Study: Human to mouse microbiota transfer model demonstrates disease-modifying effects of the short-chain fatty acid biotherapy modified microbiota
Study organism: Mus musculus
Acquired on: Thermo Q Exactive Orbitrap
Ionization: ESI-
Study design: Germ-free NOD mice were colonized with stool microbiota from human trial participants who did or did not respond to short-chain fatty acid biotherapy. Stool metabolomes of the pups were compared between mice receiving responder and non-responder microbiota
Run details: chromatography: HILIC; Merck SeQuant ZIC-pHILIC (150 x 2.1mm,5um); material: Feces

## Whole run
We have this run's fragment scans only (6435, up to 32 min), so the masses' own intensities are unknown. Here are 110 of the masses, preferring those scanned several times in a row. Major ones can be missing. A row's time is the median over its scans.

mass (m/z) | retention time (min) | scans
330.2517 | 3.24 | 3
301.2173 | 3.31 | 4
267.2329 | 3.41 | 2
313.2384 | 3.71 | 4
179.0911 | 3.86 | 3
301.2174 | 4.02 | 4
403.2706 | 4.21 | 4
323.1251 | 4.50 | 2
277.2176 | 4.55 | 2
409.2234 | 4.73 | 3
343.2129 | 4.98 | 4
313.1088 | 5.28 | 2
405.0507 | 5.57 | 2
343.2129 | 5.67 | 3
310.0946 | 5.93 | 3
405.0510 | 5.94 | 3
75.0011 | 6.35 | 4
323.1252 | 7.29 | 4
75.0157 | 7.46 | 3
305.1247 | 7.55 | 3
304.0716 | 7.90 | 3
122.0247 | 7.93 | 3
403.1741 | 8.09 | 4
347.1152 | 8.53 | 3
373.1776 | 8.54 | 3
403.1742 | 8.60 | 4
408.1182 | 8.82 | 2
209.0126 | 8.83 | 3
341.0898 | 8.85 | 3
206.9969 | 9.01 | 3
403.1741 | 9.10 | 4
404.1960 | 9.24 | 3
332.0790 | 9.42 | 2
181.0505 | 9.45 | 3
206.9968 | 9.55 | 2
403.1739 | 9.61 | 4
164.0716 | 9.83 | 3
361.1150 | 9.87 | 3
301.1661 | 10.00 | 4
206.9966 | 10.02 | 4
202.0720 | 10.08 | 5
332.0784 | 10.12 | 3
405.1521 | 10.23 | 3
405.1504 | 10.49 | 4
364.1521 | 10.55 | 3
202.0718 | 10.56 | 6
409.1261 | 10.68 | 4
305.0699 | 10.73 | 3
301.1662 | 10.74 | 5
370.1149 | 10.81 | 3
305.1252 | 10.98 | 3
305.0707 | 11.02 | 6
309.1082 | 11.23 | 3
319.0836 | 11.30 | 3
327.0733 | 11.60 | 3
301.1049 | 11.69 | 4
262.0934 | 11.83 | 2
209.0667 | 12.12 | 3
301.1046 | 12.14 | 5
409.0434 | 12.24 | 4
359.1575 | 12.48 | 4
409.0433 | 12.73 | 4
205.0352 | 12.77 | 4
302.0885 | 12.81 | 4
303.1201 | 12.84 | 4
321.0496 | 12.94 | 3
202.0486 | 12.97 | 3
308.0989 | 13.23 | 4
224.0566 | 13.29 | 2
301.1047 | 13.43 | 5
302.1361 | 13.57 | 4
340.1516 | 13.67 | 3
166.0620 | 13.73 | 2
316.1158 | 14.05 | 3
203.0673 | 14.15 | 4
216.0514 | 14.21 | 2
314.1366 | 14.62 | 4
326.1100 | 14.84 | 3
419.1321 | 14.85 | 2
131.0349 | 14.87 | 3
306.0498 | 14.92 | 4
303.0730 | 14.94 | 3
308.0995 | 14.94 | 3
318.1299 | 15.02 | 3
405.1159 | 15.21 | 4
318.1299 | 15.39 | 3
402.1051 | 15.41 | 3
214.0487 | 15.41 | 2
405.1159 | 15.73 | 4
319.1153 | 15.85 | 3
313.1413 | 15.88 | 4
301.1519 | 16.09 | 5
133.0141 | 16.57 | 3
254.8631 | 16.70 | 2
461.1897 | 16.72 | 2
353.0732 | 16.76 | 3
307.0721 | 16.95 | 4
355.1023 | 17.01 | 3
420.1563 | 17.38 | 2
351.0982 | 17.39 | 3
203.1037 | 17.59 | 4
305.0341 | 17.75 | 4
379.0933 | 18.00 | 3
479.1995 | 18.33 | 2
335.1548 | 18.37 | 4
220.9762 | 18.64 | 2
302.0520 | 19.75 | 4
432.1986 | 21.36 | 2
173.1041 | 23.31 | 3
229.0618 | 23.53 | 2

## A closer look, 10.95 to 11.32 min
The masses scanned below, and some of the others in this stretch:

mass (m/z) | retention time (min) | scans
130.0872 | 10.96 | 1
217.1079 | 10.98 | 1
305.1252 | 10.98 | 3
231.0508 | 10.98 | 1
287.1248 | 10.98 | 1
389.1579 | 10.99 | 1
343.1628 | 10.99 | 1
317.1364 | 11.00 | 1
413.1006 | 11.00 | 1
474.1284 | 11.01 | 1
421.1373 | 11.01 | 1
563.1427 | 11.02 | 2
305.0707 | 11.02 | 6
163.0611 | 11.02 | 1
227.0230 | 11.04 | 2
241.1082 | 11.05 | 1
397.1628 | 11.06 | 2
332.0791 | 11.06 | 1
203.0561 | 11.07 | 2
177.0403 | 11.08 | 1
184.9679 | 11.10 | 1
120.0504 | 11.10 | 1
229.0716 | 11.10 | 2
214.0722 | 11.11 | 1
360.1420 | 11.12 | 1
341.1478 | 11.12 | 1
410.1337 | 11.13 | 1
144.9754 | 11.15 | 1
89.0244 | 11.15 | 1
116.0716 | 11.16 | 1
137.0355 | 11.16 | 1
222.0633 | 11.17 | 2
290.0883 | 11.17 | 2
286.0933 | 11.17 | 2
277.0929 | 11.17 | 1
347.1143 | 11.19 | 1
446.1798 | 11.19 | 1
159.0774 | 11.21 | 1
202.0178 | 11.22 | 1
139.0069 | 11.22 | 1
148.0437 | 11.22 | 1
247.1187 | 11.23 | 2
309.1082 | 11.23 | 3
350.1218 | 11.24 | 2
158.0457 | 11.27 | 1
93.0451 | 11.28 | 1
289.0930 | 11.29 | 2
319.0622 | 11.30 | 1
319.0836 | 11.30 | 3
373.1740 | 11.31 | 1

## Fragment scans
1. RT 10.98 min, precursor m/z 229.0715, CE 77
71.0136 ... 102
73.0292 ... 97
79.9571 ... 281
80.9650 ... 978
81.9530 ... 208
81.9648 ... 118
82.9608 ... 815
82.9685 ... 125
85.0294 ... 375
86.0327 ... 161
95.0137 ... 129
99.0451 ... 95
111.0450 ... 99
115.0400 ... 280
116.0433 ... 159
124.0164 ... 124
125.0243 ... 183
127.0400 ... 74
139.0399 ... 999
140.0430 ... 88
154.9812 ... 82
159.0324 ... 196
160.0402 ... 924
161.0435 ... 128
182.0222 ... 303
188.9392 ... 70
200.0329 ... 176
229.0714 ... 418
Ion formula probably C10H13O6-. Some main peaks are unassigned, so the spectrum may be mixed. The spectrum may be mixed.

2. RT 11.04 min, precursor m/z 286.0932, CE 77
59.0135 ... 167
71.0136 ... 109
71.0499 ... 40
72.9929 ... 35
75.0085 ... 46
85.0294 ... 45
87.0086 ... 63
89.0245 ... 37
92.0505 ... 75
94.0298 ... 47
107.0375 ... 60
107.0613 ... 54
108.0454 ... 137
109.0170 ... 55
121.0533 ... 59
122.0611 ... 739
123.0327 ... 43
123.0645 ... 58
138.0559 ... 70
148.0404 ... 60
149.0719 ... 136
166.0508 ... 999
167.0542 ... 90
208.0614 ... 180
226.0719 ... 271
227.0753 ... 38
Fragments: 226.0719 C10H12NO5-, 208.0614 C10H10NO4-, 166.0508 C8H8NO3-, 122.0611 C7H8NO-, 108.0454 C6H6NO-, 59.0135 C2H3O2-. Ion formula C12H16NO7-; adduct and structure open.

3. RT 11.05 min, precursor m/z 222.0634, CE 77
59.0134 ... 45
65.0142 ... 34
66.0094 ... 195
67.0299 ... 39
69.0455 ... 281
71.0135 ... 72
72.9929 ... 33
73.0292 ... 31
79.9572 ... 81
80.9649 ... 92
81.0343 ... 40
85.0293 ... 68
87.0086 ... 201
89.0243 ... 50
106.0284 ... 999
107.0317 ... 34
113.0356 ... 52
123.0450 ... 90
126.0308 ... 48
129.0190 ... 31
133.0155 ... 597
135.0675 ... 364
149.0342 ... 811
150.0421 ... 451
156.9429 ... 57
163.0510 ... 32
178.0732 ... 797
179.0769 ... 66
Likely formula C8H9N5O3 ([M-H]-, ion C8H8N5O3-).
Ranked candidates for C8H9N5O3 [M-H]-: 2-[(6-oxo-1,7-dihydropurin-2-yl)amino]propanoic acid, CC(Nc1nc2nc[nH]c2c(=O)[nH]1)C(=O)O: 0.40; CC(Nc1nc(O)nc2[nH]cnc12)C(=O)O (in silico): 0.03; something else: 0.57

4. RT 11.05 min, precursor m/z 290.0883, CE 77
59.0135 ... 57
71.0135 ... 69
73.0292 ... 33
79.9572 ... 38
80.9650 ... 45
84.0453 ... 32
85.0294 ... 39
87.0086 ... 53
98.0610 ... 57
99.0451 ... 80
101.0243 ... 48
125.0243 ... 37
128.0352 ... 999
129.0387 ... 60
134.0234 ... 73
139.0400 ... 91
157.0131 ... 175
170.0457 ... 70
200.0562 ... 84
Neutral losses: C6H10O5 to 128.0352. Ion formula probably C11H16NO8-. The call may need more than this one scan.

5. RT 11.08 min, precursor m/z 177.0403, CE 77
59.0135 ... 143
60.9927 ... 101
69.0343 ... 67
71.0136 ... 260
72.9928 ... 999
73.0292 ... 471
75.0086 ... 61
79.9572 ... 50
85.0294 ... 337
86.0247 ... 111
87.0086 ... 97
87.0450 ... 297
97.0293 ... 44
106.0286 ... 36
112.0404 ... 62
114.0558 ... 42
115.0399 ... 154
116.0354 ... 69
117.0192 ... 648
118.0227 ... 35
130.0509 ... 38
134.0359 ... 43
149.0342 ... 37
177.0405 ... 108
Ion formula C6H9O6-; adduct and structure open.

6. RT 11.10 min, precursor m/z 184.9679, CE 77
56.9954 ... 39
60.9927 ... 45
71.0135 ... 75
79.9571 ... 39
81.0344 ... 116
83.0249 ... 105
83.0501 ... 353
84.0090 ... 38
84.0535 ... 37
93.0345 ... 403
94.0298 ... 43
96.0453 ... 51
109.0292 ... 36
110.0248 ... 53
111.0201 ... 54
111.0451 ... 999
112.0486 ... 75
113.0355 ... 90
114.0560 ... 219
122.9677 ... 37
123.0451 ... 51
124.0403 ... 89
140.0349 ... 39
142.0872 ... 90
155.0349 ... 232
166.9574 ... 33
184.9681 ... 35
No annotation. The spectrum may be mixed.

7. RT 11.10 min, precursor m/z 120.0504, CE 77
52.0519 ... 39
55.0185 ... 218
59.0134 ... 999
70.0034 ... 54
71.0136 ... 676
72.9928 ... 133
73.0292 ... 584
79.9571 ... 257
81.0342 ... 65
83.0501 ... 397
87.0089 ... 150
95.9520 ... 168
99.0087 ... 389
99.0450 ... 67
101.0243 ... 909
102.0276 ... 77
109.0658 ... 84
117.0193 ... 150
Not annotated.

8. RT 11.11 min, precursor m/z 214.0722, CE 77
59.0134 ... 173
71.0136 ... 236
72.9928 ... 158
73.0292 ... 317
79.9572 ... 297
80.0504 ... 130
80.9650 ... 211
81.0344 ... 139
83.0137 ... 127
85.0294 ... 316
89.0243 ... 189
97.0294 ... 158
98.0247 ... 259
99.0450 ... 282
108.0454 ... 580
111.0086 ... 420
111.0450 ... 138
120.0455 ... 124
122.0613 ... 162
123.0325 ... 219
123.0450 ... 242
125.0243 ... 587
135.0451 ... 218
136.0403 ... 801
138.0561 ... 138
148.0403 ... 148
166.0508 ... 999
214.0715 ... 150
Assigned ions: 166.0508 C8H8NO3-, 136.0403 C7H6NO2-, 125.0243 C6H5O3-, 111.0086 C5H3O3-, 108.0454 C6H6NO-, 73.0292 C3H5O2-. Ion formula C9H12NO5-; adduct and structure open.

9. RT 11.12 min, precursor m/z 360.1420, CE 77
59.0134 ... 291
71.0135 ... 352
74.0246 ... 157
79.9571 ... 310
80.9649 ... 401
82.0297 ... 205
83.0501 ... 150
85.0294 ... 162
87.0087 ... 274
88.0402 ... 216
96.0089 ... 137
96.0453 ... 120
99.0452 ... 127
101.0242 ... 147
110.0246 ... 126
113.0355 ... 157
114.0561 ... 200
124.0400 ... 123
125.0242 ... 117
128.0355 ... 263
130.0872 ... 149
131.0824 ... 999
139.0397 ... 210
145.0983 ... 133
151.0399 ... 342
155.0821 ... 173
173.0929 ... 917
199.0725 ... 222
Formula candidates: C15H26N3O3S2- 0.75. Assuming C15H26N3O3S2-: fragments: 173.0929 C7H13N2O3-, 131.0824 C5H11N2O2-.

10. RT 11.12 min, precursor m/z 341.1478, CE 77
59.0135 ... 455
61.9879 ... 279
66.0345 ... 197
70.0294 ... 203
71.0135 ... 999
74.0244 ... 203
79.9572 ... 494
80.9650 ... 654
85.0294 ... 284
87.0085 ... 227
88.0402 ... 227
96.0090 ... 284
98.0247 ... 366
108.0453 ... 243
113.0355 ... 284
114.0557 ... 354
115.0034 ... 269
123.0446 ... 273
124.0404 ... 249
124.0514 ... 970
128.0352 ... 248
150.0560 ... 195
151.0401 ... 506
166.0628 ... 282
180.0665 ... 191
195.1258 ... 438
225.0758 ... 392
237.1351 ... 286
Fragments with one fitting formula: 124.0514 C5H6N3O-, 114.0557 C5H8NO2-, 98.0247 C4H4NO2-, 71.0135 C3H3O2-, 59.0135 C2H3O2-. The spectrum may be mixed.

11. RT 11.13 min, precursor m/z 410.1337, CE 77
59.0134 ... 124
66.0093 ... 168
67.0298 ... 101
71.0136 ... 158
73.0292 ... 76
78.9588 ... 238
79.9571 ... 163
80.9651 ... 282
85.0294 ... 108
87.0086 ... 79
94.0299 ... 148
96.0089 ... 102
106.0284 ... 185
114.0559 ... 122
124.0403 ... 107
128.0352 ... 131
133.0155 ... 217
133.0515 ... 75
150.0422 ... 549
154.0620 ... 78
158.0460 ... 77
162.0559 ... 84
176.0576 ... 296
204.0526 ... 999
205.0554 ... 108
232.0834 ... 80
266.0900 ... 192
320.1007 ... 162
Fragments with one fitting formula: 128.0352 C5H6NO3-, 114.0559 C5H8NO2-, 94.0299 C5H4NO-, 71.0136 C3H3O2-, 59.0134 C2H3O2-.

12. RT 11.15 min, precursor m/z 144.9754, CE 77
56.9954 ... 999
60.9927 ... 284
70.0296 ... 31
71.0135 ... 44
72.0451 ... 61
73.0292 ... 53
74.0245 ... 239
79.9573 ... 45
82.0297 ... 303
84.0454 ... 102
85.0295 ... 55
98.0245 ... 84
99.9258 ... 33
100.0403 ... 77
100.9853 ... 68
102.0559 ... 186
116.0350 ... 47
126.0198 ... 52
Unassigned.

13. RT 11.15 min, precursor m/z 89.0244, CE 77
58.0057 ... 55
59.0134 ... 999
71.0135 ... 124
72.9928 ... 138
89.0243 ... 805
Assigned product ions: 72.9928 C2HO3-, 71.0135 C3H3O2-, 59.0134 C2H3O2-. Ion formula C3H5O3-; adduct and structure open. Class: Organooxygen compounds.

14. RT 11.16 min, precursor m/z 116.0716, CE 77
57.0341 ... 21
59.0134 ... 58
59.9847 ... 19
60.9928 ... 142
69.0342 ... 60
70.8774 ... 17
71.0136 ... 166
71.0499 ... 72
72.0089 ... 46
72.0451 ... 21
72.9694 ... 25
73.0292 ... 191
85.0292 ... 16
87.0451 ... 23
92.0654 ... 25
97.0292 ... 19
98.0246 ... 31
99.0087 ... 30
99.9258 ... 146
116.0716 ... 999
Neutral losses: CH3NO to 71.0499, C2H7N to 71.0136. Likely formula C5H11NO2 ([M-H]-, ion C5H10NO2-).

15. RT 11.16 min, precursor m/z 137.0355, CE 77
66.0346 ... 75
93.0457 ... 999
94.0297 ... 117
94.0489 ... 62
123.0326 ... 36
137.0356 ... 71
Fragment formulas: 94.0297 C5H4NO-, 93.0457 C5H5N2-, 66.0346 C4H4N-. Ion formula C6H5N2O2-; adduct and structure open.

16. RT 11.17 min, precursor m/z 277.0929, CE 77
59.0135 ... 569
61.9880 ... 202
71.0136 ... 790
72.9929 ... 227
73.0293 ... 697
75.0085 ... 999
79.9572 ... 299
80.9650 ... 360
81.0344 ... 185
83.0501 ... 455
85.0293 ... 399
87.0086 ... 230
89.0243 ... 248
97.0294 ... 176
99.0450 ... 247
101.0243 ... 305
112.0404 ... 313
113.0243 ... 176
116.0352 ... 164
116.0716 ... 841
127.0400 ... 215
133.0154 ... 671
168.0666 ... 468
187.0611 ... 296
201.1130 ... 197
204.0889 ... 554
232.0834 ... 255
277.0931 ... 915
Fragment formulas: 75.0085 C2H3O3-, 73.0293 C3H5O2-, 71.0136 C3H3O2-. Ion formula C11H17O8-; adduct and structure open.

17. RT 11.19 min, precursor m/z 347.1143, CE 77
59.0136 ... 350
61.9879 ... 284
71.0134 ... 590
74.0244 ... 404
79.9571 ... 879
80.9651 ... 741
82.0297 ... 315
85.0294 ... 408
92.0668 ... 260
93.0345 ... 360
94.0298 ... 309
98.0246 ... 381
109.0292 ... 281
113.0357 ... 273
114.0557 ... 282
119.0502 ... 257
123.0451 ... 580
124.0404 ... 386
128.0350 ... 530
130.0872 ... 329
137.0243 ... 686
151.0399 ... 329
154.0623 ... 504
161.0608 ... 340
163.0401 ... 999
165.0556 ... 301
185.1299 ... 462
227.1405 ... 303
Fragments with one fitting formula: 154.0623 C6H8N3O2-, 128.0350 C5H6NO3-, 123.0451 C7H7O2-, 85.0294 C4H5O2-, 71.0134 C3H3O2-. The spectrum may be mixed.

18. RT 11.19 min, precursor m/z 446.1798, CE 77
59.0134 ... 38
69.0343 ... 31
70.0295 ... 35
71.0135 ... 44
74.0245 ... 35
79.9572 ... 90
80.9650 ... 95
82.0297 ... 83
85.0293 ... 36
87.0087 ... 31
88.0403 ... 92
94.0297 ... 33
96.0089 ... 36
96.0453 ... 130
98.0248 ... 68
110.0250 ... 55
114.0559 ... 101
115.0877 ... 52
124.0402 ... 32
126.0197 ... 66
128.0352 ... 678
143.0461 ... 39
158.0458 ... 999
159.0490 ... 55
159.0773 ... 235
Fragments with one fitting formula: 159.0773 C6H11N2O3-, 158.0458 C6H8NO4-, 128.0352 C5H6NO3-, 114.0559 C5H8NO2-, 96.0453 C5H6NO-.

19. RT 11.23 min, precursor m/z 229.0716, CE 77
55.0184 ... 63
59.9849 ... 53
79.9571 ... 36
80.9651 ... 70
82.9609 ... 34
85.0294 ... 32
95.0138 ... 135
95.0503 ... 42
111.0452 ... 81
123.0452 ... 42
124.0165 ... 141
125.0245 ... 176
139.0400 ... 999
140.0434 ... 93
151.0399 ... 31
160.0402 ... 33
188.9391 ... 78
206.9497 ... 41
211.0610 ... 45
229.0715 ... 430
Likely formula C10H14O6 ([M-H]-, ion C10H13O6-).

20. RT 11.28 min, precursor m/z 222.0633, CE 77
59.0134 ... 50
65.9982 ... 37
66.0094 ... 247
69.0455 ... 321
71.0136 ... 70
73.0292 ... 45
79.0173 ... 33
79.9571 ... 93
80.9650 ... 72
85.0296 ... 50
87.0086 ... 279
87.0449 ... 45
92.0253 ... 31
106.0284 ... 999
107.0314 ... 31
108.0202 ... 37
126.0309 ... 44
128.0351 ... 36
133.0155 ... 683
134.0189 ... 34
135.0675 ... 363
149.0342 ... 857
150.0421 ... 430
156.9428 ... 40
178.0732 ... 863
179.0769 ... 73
Peaks explained: 178.0732 C7H8N5O-, 150.0421 C5H4N5O-. Likely formula C8H9N5O3 ([M-H]-, ion C8H8N5O3-).
Ranked candidates for C8H9N5O3 [M-H]-: 2-[(6-oxo-1,7-dihydropurin-2-yl)amino]propanoic acid, CC(Nc1nc2nc[nH]c2c(=O)[nH]1)C(=O)O: 0.40; CC(Nc1nc(O)nc2[nH]cnc12)C(=O)O (in silico): 0.03; something else: 0.57

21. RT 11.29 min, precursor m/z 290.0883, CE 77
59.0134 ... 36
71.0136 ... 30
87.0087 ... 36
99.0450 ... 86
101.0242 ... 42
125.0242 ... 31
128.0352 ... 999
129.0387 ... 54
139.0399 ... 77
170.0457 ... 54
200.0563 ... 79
Peaks explained: 200.0563 C8H10NO5-, 170.0457 C7H8NO4-, 139.0399 C7H7O3-, 128.0352 C5H6NO3-, 101.0242 C4H5O3-, 99.0450 C5H7O2-. Likely formula C11H17NO8 ([M-H]-, ion C11H16NO8-).

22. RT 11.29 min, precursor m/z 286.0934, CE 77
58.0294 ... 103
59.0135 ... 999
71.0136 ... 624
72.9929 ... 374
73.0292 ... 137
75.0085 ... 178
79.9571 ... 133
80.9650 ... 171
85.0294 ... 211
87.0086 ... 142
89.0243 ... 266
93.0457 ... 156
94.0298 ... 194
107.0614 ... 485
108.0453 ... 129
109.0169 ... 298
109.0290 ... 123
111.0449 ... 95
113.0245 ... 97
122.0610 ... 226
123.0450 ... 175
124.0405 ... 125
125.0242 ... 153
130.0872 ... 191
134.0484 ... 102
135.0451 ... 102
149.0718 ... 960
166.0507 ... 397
Neutral losses: C6H10O5 to 124.0405. Assigned ions: 166.0507 C8H8NO3-, 71.0136 C3H3O2-, 59.0135 C2H3O2-. Ion formula probably C12H16NO7-.

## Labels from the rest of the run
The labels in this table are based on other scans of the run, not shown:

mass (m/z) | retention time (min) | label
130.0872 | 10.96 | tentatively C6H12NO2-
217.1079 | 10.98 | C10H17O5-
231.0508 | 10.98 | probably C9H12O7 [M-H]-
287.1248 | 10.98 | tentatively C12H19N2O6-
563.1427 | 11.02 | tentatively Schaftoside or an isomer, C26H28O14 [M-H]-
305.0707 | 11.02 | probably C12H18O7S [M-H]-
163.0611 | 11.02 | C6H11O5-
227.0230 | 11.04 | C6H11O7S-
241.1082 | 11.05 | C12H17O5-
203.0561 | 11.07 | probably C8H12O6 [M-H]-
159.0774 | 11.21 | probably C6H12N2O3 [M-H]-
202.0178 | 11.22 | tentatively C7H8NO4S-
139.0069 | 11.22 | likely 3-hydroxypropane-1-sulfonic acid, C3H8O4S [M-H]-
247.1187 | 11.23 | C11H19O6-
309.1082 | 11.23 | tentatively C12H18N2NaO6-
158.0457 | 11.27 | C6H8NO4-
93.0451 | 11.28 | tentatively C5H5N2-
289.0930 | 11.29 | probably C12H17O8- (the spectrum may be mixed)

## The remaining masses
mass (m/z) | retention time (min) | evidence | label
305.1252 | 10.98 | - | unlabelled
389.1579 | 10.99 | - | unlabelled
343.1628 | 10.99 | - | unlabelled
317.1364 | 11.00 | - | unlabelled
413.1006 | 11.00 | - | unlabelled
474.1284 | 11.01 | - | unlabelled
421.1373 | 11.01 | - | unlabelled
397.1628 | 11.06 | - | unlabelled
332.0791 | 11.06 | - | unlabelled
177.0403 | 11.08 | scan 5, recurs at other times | C6H9O6- (perhaps background, or a peak's tail)
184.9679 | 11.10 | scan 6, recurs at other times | unlabelled (perhaps background, or a peak's tail)
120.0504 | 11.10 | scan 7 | unlabelled
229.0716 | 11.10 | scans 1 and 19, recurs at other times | probably C10H14O6 [M-H]- (perhaps background, or a peak's tail)
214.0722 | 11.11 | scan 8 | C9H12NO5-
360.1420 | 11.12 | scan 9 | unlabelled
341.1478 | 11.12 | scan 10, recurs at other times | unlabelled (perhaps background, or a peak's tail)
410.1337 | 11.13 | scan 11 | unlabelled
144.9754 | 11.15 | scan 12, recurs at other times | unlabelled (perhaps background, or a peak's tail)
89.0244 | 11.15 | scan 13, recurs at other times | C3H5O3- (perhaps background, or a peak's tail)
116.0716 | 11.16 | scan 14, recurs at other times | probably C5H11NO2 [M-H]- (perhaps background, or a peak's tail)
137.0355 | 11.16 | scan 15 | C6H5N2O2-
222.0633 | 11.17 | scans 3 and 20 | probably C8H9N5O3 [M-H]-
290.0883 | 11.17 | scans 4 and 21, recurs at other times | probably C11H17NO8 [M-H]- (perhaps background, or a peak's tail)
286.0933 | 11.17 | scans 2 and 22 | C12H16NO7-
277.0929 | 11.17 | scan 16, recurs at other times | C11H17O8- (perhaps background, or a peak's tail)
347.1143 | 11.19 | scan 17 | unlabelled
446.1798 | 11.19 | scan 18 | unlabelled
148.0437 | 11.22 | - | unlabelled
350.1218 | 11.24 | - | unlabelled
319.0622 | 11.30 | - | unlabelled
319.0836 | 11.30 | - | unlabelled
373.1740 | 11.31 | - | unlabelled